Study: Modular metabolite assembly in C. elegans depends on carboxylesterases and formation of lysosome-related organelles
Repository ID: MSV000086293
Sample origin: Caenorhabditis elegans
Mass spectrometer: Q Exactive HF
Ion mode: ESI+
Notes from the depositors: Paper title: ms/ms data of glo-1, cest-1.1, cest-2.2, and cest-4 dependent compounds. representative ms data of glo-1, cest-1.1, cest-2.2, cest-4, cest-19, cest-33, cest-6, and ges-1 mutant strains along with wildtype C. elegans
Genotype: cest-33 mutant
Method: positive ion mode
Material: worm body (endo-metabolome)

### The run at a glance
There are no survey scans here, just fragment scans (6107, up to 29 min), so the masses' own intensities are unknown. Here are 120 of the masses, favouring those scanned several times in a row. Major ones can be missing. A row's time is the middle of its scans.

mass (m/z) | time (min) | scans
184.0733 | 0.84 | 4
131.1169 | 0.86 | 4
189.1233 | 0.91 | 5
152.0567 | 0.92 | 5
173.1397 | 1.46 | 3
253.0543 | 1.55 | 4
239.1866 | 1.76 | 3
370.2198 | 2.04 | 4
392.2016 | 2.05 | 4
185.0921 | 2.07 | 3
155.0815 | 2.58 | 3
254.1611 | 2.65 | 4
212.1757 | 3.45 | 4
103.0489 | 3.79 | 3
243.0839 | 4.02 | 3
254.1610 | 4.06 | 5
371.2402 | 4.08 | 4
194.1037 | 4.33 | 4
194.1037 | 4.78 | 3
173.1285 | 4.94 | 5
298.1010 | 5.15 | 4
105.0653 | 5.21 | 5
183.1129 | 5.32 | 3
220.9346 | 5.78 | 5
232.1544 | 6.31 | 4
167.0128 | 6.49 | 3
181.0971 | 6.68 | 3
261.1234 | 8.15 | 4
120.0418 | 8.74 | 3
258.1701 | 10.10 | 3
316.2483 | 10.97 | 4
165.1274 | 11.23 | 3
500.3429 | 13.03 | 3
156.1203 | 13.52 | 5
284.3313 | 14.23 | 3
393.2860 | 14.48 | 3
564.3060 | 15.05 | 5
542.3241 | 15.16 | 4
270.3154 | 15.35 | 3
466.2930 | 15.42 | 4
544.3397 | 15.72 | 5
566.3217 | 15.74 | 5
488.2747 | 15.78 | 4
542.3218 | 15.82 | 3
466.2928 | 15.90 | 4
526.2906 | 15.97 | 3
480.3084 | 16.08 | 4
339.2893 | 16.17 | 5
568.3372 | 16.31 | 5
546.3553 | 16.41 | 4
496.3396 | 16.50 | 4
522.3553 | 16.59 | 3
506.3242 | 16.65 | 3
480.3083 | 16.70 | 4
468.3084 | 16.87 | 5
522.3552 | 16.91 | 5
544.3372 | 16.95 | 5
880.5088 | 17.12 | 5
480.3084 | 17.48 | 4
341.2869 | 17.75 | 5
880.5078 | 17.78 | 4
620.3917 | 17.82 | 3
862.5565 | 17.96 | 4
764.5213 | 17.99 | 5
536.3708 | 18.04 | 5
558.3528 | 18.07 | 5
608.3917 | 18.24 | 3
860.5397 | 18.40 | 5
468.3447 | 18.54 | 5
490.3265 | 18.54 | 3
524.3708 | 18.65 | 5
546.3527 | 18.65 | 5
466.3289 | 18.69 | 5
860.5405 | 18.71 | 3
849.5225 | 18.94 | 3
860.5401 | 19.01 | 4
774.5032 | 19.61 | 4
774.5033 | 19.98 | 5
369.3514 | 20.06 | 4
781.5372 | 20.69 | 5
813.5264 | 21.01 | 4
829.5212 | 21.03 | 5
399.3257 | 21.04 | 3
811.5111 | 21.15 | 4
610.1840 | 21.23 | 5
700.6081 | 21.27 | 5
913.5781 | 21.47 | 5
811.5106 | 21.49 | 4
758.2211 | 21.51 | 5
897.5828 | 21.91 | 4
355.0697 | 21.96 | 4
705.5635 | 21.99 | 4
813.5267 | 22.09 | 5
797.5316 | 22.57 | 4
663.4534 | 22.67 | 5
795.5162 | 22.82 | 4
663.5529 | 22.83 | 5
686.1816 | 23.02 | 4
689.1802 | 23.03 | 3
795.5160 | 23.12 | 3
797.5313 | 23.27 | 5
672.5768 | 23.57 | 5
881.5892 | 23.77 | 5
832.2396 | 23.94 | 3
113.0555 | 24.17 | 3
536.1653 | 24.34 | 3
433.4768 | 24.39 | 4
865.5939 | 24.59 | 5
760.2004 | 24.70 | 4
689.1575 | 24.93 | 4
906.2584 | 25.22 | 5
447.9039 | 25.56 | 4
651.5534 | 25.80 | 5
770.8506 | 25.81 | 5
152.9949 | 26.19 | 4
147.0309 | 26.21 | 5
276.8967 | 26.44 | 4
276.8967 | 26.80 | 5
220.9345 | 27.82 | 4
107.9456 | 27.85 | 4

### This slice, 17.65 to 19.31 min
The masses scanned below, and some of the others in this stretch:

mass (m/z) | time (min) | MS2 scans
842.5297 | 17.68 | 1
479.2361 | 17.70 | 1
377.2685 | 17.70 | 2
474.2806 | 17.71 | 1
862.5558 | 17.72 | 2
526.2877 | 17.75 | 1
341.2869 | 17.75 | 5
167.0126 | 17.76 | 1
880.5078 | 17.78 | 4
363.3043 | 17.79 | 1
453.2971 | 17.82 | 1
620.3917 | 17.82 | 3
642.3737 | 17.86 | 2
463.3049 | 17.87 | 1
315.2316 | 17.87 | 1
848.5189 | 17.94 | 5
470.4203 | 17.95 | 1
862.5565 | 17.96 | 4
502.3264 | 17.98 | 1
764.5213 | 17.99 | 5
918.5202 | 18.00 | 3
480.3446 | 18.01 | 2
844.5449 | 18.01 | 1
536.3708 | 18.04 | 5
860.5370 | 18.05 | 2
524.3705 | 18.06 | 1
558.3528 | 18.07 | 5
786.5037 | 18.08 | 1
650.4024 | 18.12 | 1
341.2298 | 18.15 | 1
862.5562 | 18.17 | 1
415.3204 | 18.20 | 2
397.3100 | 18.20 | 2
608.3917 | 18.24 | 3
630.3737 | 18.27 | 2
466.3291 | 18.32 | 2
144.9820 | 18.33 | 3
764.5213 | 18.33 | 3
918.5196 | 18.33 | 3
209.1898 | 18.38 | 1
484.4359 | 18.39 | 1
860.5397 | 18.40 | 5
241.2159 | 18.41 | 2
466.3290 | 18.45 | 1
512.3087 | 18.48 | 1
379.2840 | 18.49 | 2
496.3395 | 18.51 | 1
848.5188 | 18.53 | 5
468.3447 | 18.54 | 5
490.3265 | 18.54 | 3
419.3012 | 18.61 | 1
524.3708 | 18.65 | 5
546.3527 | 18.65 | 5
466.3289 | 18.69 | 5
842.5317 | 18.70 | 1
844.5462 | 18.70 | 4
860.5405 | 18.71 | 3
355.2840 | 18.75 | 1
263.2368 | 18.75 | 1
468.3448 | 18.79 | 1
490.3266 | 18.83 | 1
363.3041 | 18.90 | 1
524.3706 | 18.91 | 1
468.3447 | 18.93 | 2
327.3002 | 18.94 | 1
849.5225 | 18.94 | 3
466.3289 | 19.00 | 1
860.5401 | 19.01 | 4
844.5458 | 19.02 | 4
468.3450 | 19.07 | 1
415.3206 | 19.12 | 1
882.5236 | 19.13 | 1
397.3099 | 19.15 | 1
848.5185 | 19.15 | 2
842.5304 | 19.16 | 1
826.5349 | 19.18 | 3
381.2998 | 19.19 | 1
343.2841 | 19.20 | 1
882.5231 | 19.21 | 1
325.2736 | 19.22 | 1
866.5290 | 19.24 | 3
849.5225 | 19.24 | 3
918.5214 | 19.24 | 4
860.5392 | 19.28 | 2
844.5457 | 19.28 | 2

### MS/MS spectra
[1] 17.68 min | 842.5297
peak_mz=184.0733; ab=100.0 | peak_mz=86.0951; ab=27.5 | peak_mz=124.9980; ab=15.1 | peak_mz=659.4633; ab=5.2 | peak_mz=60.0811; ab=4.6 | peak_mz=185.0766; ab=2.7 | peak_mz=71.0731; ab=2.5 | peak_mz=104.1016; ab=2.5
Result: Ion formula probably C46H78NNaO9P+. Another ion of the same compound would help confirm this.
Fragment ions:
86.0951 C5H12N+
60.0811 C3H10N+

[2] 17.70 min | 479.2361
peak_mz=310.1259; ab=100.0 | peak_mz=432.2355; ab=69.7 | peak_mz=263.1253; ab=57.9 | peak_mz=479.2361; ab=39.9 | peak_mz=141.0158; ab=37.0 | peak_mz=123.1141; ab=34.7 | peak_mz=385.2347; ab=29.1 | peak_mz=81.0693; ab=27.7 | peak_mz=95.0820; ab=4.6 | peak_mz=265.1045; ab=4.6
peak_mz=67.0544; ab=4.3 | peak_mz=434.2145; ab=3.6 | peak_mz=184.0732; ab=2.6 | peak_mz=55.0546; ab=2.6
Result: Likely formula C22H36N2O8 ([M+Na]+, ion C22H36N2NaO8+).

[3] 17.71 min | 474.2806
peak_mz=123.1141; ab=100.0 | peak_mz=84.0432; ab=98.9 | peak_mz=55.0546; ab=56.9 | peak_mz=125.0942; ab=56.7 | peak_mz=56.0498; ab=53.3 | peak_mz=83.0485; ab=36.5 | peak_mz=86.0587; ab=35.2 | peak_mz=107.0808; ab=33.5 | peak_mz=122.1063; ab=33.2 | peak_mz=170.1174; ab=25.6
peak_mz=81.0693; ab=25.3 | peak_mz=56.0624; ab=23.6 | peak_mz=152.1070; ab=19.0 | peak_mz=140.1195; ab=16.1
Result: Appears at about the same time as scan 2, and the two masses fit one molecule, C22H36N2O8, as [M+Na]+ there and [M+NH4]+ here. That would make the ion C22H40N3O8+.
Fragment ions:
170.1174 C9H16NO2+
152.1070 C9H14NO+
107.0808 C3H11N2O2+
86.0587 C4H8NO+
84.0432 C4H6NO+
83.0485 C5H7O+
81.0693 C6H9+
56.0498 C3H6N+
55.0546 C4H7+

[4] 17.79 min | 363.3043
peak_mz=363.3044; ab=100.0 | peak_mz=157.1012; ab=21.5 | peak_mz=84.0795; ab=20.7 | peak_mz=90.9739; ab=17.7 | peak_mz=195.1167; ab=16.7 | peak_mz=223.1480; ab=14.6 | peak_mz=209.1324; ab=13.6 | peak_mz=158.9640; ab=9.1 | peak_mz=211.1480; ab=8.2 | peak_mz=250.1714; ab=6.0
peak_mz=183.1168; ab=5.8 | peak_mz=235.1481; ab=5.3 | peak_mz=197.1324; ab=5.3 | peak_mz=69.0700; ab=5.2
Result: Unknown.

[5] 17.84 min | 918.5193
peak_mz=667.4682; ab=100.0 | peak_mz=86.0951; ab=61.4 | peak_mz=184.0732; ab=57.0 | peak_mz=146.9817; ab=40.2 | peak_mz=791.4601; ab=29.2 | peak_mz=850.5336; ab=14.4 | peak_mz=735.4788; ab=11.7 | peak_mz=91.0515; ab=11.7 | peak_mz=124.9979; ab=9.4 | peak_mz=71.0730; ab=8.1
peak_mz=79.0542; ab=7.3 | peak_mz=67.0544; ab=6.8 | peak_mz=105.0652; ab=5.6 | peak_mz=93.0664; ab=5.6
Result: Fragments with one fitting formula: 105.0652 C3H9N2O2+, 79.0542 C6H7+.

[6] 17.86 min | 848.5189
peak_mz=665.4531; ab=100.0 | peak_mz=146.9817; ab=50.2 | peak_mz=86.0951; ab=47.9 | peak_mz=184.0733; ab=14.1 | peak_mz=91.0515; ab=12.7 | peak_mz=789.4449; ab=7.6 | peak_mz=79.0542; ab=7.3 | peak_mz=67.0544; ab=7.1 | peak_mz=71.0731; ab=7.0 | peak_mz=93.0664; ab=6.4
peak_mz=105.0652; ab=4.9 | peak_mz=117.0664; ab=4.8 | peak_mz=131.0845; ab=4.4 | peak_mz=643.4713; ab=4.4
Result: Likely formula C48H76NO8P ([M+Na]+, ion C48H76NNaO8P+).
Fragment ions:
789.4449 C45H67NaO8P+ (loss of C3H9N)
665.4531 C45H61O4+
146.9817 C2H5NaO4P+
131.0845 C10H11+
86.0951 C5H12N+
79.0542 C6H7+
67.0544 C5H7+

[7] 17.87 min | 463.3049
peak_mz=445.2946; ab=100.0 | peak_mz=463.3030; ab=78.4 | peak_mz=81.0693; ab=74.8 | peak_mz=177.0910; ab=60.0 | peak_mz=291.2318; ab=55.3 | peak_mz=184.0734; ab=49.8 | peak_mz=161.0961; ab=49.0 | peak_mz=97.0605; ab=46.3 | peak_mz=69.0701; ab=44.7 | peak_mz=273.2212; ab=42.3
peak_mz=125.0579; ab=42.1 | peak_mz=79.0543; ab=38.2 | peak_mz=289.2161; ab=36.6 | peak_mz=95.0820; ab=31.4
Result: Fragments with one fitting formula: 81.0693 C6H9+, 79.0543 C6H7+.

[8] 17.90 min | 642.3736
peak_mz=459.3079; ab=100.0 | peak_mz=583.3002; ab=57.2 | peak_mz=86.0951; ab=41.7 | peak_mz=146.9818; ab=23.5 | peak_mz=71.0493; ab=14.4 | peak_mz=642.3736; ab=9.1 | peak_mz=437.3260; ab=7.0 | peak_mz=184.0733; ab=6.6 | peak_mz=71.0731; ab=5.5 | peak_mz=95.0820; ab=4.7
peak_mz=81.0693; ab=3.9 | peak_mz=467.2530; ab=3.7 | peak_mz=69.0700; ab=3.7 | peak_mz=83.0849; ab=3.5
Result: Ion formula probably C31H58NNaO9P+.
Fragment ions:
642.3736 C31H58NNaO9P+ precursor
459.3079 C28H43O5+
146.9818 C2H5NaO4P+
86.0951 C5H12N+
71.0493 C4H7O+

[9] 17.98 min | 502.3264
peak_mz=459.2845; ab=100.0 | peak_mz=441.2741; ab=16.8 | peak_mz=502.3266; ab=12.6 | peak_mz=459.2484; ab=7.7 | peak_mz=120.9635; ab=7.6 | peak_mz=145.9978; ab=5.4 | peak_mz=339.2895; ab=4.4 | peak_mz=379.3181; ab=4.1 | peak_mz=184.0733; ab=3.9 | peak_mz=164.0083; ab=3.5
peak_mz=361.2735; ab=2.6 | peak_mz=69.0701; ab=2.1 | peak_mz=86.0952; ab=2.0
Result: The ion is C24H50NNaO6P+.

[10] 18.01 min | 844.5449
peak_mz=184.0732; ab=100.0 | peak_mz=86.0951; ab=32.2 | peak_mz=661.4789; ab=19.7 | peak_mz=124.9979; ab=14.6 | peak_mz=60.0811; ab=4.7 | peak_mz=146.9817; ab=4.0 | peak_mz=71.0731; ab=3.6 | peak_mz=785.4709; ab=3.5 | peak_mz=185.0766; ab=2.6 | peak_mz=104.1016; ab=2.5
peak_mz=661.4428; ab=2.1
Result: Ion formula probably C46H80NNaO9P+.
Fragment ions:
86.0951 C5H12N+
60.0811 C3H10N+

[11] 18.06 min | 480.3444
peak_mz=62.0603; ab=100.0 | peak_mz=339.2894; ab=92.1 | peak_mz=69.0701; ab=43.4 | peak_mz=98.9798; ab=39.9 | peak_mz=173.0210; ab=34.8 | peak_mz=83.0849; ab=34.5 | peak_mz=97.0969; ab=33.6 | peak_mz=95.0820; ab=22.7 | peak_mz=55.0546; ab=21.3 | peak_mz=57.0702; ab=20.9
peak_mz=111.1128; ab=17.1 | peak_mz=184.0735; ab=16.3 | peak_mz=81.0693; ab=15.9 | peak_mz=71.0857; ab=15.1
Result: Tentatively the lipid LPE O-19:1 (C24H50NO6P, [M+H]+). Another ion of the same compound would help confirm this.
Fragment ions:
173.0210 C3H10O6P+
83.0849 C6H11+
81.0693 C6H9+
71.0857 C5H11+
69.0701 C5H9+
62.0603 C2H8NO+
57.0702 C4H9+
55.0546 C4H7+

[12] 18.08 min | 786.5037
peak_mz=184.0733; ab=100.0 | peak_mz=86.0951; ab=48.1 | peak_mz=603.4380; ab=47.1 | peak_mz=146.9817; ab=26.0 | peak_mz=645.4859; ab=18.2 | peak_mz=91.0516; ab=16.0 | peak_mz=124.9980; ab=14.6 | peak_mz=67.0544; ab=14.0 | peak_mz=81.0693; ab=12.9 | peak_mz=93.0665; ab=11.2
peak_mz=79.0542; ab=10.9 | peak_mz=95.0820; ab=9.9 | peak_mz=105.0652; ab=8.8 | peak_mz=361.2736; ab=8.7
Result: Ion formula probably C43H74NNaO8P+.
Fragment ions:
645.4859 C39H68NO4P+•
603.4380 C40H59O4+
146.9817 C2H5NaO4P+
86.0951 C5H12N+
81.0693 C6H9+
79.0542 C6H7+
67.0544 C5H7+

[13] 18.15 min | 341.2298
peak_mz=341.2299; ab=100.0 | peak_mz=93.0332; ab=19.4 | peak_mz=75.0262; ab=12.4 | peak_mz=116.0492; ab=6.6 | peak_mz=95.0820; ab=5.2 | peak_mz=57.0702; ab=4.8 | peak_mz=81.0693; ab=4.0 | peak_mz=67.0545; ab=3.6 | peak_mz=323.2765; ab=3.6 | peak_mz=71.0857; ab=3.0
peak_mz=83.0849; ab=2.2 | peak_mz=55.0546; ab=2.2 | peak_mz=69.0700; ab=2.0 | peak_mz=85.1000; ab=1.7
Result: Fragments with one fitting formula: 116.0492 C8H6N+, 93.0332 C6H5O+, 83.0849 C6H11+, 81.0693 C6H9+.

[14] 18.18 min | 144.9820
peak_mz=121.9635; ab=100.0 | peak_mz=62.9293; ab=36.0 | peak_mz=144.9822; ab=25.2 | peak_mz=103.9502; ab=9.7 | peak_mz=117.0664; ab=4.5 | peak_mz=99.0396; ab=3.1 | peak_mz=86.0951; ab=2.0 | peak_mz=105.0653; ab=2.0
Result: Likely inorganic or metal-containing ion. This scan alone may not settle the call.

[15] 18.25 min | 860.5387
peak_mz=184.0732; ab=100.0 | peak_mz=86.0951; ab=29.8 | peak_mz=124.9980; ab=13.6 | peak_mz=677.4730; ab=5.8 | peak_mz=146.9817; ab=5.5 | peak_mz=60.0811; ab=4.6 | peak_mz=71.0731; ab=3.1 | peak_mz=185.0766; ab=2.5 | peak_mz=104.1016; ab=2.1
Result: Ion formula probably C46H80NNaO10P+. Another ion of the same compound would help confirm this.
Fragment ions:
146.9817 C2H5NaO4P+
86.0951 C5H12N+
60.0811 C3H10N+

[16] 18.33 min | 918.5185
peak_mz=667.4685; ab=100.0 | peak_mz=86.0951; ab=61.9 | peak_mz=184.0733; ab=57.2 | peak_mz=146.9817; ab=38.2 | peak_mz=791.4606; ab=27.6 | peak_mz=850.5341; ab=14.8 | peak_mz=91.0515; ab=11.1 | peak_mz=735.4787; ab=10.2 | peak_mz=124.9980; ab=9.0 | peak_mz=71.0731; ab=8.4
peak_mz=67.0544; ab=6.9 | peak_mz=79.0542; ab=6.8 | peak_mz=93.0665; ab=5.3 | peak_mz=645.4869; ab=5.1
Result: Fragments with one fitting formula: 79.0542 C6H7+.

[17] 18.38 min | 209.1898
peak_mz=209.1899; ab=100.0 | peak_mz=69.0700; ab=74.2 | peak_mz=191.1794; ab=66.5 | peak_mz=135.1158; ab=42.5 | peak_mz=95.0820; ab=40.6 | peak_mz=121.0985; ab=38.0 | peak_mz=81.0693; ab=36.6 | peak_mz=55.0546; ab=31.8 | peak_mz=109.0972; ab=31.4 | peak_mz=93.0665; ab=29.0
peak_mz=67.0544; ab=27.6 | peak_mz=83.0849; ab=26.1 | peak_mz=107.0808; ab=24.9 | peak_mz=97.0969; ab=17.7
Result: Likely formula C14H26O2 ([M+H-H2O]+, ion C14H25O+). Class: Fatty Acyls.
Fragment ions:
209.1899 C14H25O+ precursor
191.1794 C14H23+ (loss of H2O)
135.1158 C10H15+ (loss of C4H10O)
83.0849 C6H11+
81.0693 C6H9+
69.0700 C5H9+
67.0544 C5H7+
55.0546 C4H7+

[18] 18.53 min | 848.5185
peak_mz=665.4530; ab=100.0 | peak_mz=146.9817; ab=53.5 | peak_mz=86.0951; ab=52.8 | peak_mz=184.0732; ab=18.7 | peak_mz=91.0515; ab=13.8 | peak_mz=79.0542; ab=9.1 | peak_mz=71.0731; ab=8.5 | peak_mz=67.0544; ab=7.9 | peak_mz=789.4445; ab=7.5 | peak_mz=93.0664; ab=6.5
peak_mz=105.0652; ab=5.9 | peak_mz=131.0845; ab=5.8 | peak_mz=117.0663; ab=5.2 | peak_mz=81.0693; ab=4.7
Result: Likely formula C48H76NO8P ([M+Na]+, ion C48H76NNaO8P+).
Fragment ions:
789.4445 C45H67NaO8P+ (loss of C3H9N)
665.4530 C45H61O4+
146.9817 C2H5NaO4P+
131.0845 C10H11+
86.0951 C5H12N+
81.0693 C6H9+
79.0542 C6H7+
67.0544 C5H7+

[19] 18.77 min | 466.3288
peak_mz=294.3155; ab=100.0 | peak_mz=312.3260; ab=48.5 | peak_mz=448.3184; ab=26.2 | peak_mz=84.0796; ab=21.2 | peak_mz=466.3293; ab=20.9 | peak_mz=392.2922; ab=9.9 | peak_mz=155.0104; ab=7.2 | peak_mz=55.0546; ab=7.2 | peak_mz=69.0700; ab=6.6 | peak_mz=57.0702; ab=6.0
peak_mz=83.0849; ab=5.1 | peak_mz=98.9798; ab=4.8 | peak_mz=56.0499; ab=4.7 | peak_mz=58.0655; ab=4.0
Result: The ion is C23H49NO6P+.

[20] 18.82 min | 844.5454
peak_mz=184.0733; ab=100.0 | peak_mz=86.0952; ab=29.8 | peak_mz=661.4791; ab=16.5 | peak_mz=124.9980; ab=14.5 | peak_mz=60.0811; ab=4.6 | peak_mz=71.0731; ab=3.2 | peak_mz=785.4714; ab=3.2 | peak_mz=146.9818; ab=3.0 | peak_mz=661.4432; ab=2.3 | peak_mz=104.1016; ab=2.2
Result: Ion formula probably C46H80NNaO9P+.
Fragment ions:
661.4791 C43H65O5+
86.0952 C5H12N+
60.0811 C3H10N+

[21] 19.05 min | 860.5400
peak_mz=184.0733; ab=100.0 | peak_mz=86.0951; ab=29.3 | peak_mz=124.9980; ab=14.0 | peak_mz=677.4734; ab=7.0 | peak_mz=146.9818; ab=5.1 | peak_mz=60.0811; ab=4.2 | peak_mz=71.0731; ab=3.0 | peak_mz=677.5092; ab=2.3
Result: Ion formula probably C46H80NNaO10P+. Another ion of the same compound would help confirm this.
Fragment ions:
146.9818 C2H5NaO4P+
86.0951 C5H12N+
60.0811 C3H10N+

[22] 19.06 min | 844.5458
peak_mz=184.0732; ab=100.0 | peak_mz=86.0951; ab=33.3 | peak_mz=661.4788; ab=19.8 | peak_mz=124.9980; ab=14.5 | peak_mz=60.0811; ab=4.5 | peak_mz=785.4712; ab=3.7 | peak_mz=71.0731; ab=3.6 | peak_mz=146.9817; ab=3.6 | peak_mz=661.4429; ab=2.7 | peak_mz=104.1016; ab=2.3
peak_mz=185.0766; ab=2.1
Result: Ion formula probably C46H80NNaO9P+.
Fragment ions:
86.0951 C5H12N+
60.0811 C3H10N+

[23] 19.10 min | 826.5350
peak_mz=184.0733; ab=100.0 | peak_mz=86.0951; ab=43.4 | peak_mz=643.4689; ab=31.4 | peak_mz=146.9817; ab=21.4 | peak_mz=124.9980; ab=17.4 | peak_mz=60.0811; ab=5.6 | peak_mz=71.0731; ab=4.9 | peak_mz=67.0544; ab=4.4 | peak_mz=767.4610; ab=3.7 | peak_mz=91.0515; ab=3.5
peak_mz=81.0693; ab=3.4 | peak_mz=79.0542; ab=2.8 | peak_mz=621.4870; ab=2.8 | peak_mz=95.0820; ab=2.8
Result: Ion formula probably C46H78NNaO8P+. Class: Glycerophospholipids.
Fragment ions:
643.4689 C43H63O4+
146.9817 C2H5NaO4P+
86.0951 C5H12N+
67.0544 C5H7+
60.0811 C3H10N+

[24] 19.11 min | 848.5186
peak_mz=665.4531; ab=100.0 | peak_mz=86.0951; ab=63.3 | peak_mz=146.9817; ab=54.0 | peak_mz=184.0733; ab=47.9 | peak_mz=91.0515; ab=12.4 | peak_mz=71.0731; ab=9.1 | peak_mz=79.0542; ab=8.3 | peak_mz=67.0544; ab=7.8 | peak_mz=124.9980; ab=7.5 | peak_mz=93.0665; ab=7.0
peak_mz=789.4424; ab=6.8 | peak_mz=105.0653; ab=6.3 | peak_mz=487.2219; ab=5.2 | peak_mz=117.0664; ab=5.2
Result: Likely formula C48H76NO8P ([M+Na]+, ion C48H76NNaO8P+). Class: Glycerophospholipids.
Fragment ions:
789.4424 C45H67NaO8P+ (loss of C3H9N)
665.4531 C45H61O4+
487.2219 C27H36O6P+
146.9817 C2H5NaO4P+
86.0951 C5H12N+
79.0542 C6H7+
67.0544 C5H7+

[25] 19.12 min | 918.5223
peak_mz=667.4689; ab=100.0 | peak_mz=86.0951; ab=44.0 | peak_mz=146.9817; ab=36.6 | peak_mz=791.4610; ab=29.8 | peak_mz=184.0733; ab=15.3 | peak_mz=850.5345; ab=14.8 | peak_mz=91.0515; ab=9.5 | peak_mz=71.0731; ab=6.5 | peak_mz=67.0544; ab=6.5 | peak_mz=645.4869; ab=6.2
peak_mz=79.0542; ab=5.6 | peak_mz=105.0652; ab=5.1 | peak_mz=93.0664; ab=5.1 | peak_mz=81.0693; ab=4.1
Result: Fragments with one fitting formula: 105.0652 C3H9N2O2+, 79.0542 C6H7+.

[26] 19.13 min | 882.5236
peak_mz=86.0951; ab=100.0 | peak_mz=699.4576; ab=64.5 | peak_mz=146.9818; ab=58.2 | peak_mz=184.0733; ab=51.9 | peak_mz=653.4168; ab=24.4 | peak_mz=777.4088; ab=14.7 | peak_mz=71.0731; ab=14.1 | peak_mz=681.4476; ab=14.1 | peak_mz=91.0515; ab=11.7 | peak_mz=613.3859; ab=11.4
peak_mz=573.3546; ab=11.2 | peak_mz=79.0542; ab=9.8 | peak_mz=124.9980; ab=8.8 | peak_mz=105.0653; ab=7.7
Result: Fragments with one fitting formula: 105.0653 C3H9N2O2+, 79.0542 C6H7+.

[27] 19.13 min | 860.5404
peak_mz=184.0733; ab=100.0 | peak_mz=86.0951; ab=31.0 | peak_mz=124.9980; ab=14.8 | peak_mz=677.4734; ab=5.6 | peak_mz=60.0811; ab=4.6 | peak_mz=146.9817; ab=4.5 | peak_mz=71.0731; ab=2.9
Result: Ion formula probably C46H80NNaO10P+. Another ion of the same compound would help confirm this.
Fragment ions:
146.9817 C2H5NaO4P+
86.0951 C5H12N+
60.0811 C3H10N+

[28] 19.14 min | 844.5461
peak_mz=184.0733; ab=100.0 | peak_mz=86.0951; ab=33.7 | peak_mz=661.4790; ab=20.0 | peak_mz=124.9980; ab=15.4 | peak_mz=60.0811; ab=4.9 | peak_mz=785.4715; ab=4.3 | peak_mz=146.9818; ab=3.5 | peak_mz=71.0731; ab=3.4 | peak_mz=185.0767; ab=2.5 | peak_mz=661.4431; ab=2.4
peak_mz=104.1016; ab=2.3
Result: Ion formula probably C46H80NNaO9P+.
Fragment ions:
86.0951 C5H12N+
60.0811 C3H10N+

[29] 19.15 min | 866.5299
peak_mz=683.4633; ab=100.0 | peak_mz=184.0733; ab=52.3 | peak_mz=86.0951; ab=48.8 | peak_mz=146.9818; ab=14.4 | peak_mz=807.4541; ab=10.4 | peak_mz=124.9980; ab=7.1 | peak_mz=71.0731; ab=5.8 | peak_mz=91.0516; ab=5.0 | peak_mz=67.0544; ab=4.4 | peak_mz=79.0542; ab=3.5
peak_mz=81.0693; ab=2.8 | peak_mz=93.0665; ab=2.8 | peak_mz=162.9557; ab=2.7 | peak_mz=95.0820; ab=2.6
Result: Ion formula probably C48H78NNaO9P+. Another ion of the same compound would help confirm this.
Fragment ions:
807.4541 C45H69NaO9P+ (loss of C3H9N)
146.9818 C2H5NaO4P+
86.0951 C5H12N+
67.0544 C5H7+

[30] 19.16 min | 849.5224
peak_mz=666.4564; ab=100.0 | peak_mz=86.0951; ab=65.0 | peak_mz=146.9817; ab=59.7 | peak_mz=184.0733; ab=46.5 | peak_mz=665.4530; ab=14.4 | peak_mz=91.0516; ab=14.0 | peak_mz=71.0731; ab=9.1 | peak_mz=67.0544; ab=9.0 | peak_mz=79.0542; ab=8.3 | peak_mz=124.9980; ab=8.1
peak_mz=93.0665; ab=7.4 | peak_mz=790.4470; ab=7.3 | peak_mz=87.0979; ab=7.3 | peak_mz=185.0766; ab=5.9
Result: Tentatively the lipid PC 40:10 (C48H76NO8P, [M+Na]+). The selected precursor is its M+1 isotope peak.

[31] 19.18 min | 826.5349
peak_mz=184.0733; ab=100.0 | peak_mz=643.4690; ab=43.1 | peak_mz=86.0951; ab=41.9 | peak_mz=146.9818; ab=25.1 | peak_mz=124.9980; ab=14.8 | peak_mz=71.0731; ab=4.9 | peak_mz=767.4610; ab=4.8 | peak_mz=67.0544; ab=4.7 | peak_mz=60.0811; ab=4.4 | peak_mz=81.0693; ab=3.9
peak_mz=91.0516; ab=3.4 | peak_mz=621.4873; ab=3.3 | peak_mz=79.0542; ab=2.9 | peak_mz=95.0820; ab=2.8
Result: Ion formula probably C46H78NNaO8P+. Class: Glycerophospholipids.
Fragment ions:
643.4690 C43H63O4+
146.9818 C2H5NaO4P+
86.0951 C5H12N+
67.0544 C5H7+
60.0811 C3H10N+

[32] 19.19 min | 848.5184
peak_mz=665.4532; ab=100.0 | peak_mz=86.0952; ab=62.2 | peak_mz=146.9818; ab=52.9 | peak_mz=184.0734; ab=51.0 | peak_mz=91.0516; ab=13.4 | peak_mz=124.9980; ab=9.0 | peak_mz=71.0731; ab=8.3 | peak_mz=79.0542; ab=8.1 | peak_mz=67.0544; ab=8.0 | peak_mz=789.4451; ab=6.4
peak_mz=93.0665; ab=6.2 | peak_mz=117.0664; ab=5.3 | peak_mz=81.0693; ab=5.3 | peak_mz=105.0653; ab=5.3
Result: Likely formula C48H76NO8P ([M+Na]+, ion C48H76NNaO8P+). Class: Glycerophospholipids.
Fragment ions:
665.4532 C45H61O4+
146.9818 C2H5NaO4P+
86.0952 C5H12N+
81.0693 C6H9+
79.0542 C6H7+
67.0544 C5H7+

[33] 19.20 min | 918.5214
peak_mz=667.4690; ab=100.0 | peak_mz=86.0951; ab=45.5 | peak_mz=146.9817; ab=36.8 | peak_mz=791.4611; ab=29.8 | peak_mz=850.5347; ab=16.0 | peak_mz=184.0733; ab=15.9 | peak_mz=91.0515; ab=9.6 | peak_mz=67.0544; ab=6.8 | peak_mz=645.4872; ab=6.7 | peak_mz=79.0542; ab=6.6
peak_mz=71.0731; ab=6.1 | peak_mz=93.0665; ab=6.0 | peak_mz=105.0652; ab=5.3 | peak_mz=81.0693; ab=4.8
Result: Fragments with one fitting formula: 105.0652 C3H9N2O2+, 79.0542 C6H7+.

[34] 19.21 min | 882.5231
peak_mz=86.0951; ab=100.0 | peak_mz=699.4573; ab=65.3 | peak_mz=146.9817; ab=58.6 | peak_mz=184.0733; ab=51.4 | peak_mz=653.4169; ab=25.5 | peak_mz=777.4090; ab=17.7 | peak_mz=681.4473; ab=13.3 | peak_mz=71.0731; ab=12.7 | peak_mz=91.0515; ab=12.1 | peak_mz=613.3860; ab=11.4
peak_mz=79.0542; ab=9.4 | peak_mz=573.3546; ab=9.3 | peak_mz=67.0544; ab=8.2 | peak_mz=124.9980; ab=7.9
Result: Fragments with one fitting formula: 79.0542 C6H7+.

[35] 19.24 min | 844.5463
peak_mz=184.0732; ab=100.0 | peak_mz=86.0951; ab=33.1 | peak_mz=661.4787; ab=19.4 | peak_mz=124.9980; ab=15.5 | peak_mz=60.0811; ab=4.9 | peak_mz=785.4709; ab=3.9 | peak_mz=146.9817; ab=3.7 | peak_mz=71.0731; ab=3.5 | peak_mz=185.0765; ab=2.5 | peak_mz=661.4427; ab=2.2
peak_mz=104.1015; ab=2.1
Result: Ion formula probably C46H80NNaO9P+.
Fragment ions:
86.0951 C5H12N+
60.0811 C3H10N+

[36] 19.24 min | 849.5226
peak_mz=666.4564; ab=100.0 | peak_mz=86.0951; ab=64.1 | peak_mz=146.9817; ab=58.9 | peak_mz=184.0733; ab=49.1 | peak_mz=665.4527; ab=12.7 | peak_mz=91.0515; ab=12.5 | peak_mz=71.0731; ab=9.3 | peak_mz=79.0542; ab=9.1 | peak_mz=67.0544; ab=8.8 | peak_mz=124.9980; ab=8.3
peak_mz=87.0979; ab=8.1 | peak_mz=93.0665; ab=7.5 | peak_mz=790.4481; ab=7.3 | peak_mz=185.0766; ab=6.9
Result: Tentatively the lipid PC 40:10 (C48H76NO8P, [M+Na]+). The selected precursor is its M+1 isotope peak.

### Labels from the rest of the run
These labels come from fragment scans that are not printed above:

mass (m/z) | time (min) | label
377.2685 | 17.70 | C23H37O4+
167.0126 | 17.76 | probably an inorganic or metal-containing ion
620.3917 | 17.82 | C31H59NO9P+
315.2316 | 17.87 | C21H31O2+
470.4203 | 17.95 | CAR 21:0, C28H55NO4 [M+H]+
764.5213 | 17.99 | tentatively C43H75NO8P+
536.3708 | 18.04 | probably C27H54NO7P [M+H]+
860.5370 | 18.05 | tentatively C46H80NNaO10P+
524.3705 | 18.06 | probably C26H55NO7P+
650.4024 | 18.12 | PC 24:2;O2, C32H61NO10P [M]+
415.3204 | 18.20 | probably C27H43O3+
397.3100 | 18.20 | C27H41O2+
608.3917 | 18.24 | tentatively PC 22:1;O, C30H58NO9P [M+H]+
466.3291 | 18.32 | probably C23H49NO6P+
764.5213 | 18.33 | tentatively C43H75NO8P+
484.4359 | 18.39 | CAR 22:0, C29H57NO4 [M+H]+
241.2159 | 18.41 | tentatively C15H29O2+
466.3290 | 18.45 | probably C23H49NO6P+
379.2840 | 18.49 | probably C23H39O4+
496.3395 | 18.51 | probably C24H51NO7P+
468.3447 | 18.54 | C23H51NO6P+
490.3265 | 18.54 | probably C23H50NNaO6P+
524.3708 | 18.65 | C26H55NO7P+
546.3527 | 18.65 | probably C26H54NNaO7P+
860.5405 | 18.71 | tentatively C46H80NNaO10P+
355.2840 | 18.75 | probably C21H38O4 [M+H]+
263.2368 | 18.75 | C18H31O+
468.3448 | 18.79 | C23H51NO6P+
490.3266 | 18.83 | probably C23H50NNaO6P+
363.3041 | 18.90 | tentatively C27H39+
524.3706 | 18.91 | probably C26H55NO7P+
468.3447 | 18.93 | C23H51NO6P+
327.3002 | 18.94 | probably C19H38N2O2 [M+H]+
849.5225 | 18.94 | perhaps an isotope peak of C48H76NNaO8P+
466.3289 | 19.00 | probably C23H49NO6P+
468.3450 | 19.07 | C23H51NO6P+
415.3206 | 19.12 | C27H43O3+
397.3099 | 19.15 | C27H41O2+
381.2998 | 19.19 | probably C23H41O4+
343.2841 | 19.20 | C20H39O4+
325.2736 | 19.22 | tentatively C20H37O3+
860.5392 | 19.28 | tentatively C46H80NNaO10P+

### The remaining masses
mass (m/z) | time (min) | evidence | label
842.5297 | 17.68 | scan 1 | tentatively C46H78NNaO9P+
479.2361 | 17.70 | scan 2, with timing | probably [M+Na]+ of the molecule that gives 474.2806 (C22H36N2O8)
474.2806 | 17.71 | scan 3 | probably C22H36N2O8 [M+NH4]+
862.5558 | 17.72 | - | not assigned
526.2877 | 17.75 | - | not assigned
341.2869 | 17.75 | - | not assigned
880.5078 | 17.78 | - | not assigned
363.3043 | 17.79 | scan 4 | not assigned
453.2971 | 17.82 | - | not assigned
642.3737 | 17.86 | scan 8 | tentatively C31H58NNaO9P+
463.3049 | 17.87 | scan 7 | not assigned
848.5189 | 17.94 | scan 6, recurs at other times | probably C48H76NO8P [M+Na]+ (perhaps background, or a peak's tail)
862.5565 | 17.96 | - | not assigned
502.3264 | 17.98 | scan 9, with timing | probably [M+Na]+ of the molecule that gives 480.3446 (tentatively LPE O-19:1)
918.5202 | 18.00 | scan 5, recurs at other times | not assigned (perhaps background, or a peak's tail)
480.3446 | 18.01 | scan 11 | tentatively LPE O-19:1, C24H50NO6P [M+H]+
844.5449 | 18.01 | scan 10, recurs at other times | tentatively C46H80NNaO9P+ (perhaps background, or a peak's tail)
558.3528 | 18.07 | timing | probably [M+Na]+ of the molecule that gives 536.3708 (C27H54NO7P)
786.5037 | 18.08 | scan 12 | tentatively C43H74NNaO8P+
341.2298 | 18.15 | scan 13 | not assigned
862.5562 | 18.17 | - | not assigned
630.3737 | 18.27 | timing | probably [M+Na]+ of the molecule that gives 608.3917 (tentatively PC 22:1;O)
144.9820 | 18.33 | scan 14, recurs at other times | probably an inorganic or metal-containing ion (perhaps background, or a peak's tail)
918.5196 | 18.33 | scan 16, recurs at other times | not assigned (perhaps background, or a peak's tail)
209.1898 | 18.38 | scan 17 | probably C14H26O2 [M+H-H2O]+
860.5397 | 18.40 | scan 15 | tentatively C46H80NNaO10P+
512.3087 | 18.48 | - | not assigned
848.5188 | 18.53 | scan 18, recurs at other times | probably C48H76NO8P [M+Na]+ (perhaps background, or a peak's tail)
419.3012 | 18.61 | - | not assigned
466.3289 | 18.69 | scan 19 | probably C23H49NO6P+
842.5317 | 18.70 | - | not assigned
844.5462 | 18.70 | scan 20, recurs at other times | tentatively C46H80NNaO9P+ (perhaps background, or a peak's tail)
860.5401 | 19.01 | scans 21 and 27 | tentatively C46H80NNaO10P+
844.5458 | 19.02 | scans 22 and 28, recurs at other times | tentatively C46H80NNaO9P+ (perhaps background, or a peak's tail)
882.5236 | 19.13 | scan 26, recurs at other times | not assigned (perhaps background, or a peak's tail)
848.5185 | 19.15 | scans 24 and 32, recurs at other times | probably C48H76NO8P [M+Na]+ (perhaps background, or a peak's tail)
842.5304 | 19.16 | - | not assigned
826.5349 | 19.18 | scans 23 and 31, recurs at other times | tentatively C46H78NNaO8P+ (perhaps background, or a peak's tail)
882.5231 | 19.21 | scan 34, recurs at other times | not assigned (perhaps background, or a peak's tail)
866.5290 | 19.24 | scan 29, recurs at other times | tentatively C48H78NNaO9P+ (perhaps background, or a peak's tail)
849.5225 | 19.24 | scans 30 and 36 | perhaps an isotope peak of C48H76NNaO8P+
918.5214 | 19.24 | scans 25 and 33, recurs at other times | not assigned (perhaps background, or a peak's tail)
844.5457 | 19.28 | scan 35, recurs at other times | tentatively C46H80NNaO9P+ (perhaps background, or a peak's tail)

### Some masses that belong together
- At 17.71 min, 2 masses probably come from one molecule, C22H36N2O8: 474.2806 [M+NH4]+ and 479.2361 [M+Na]+.
- At 18.01 min, 2 masses probably come from one molecule, tentatively LPE O-19:1 (C24H50NO6P): 480.3446 [M+H]+ and 502.3264 [M+Na]+.
- At 18.04 min, 2 masses probably come from one molecule, C27H54NO7P: 536.3708 [M+H]+ and 558.3528 [M+Na]+.
- At 18.24 min, 2 masses probably come from one molecule, tentatively PC 22:1;O (C30H58NO9P): 608.3917 [M+H]+ and 630.3737 [M+Na]+.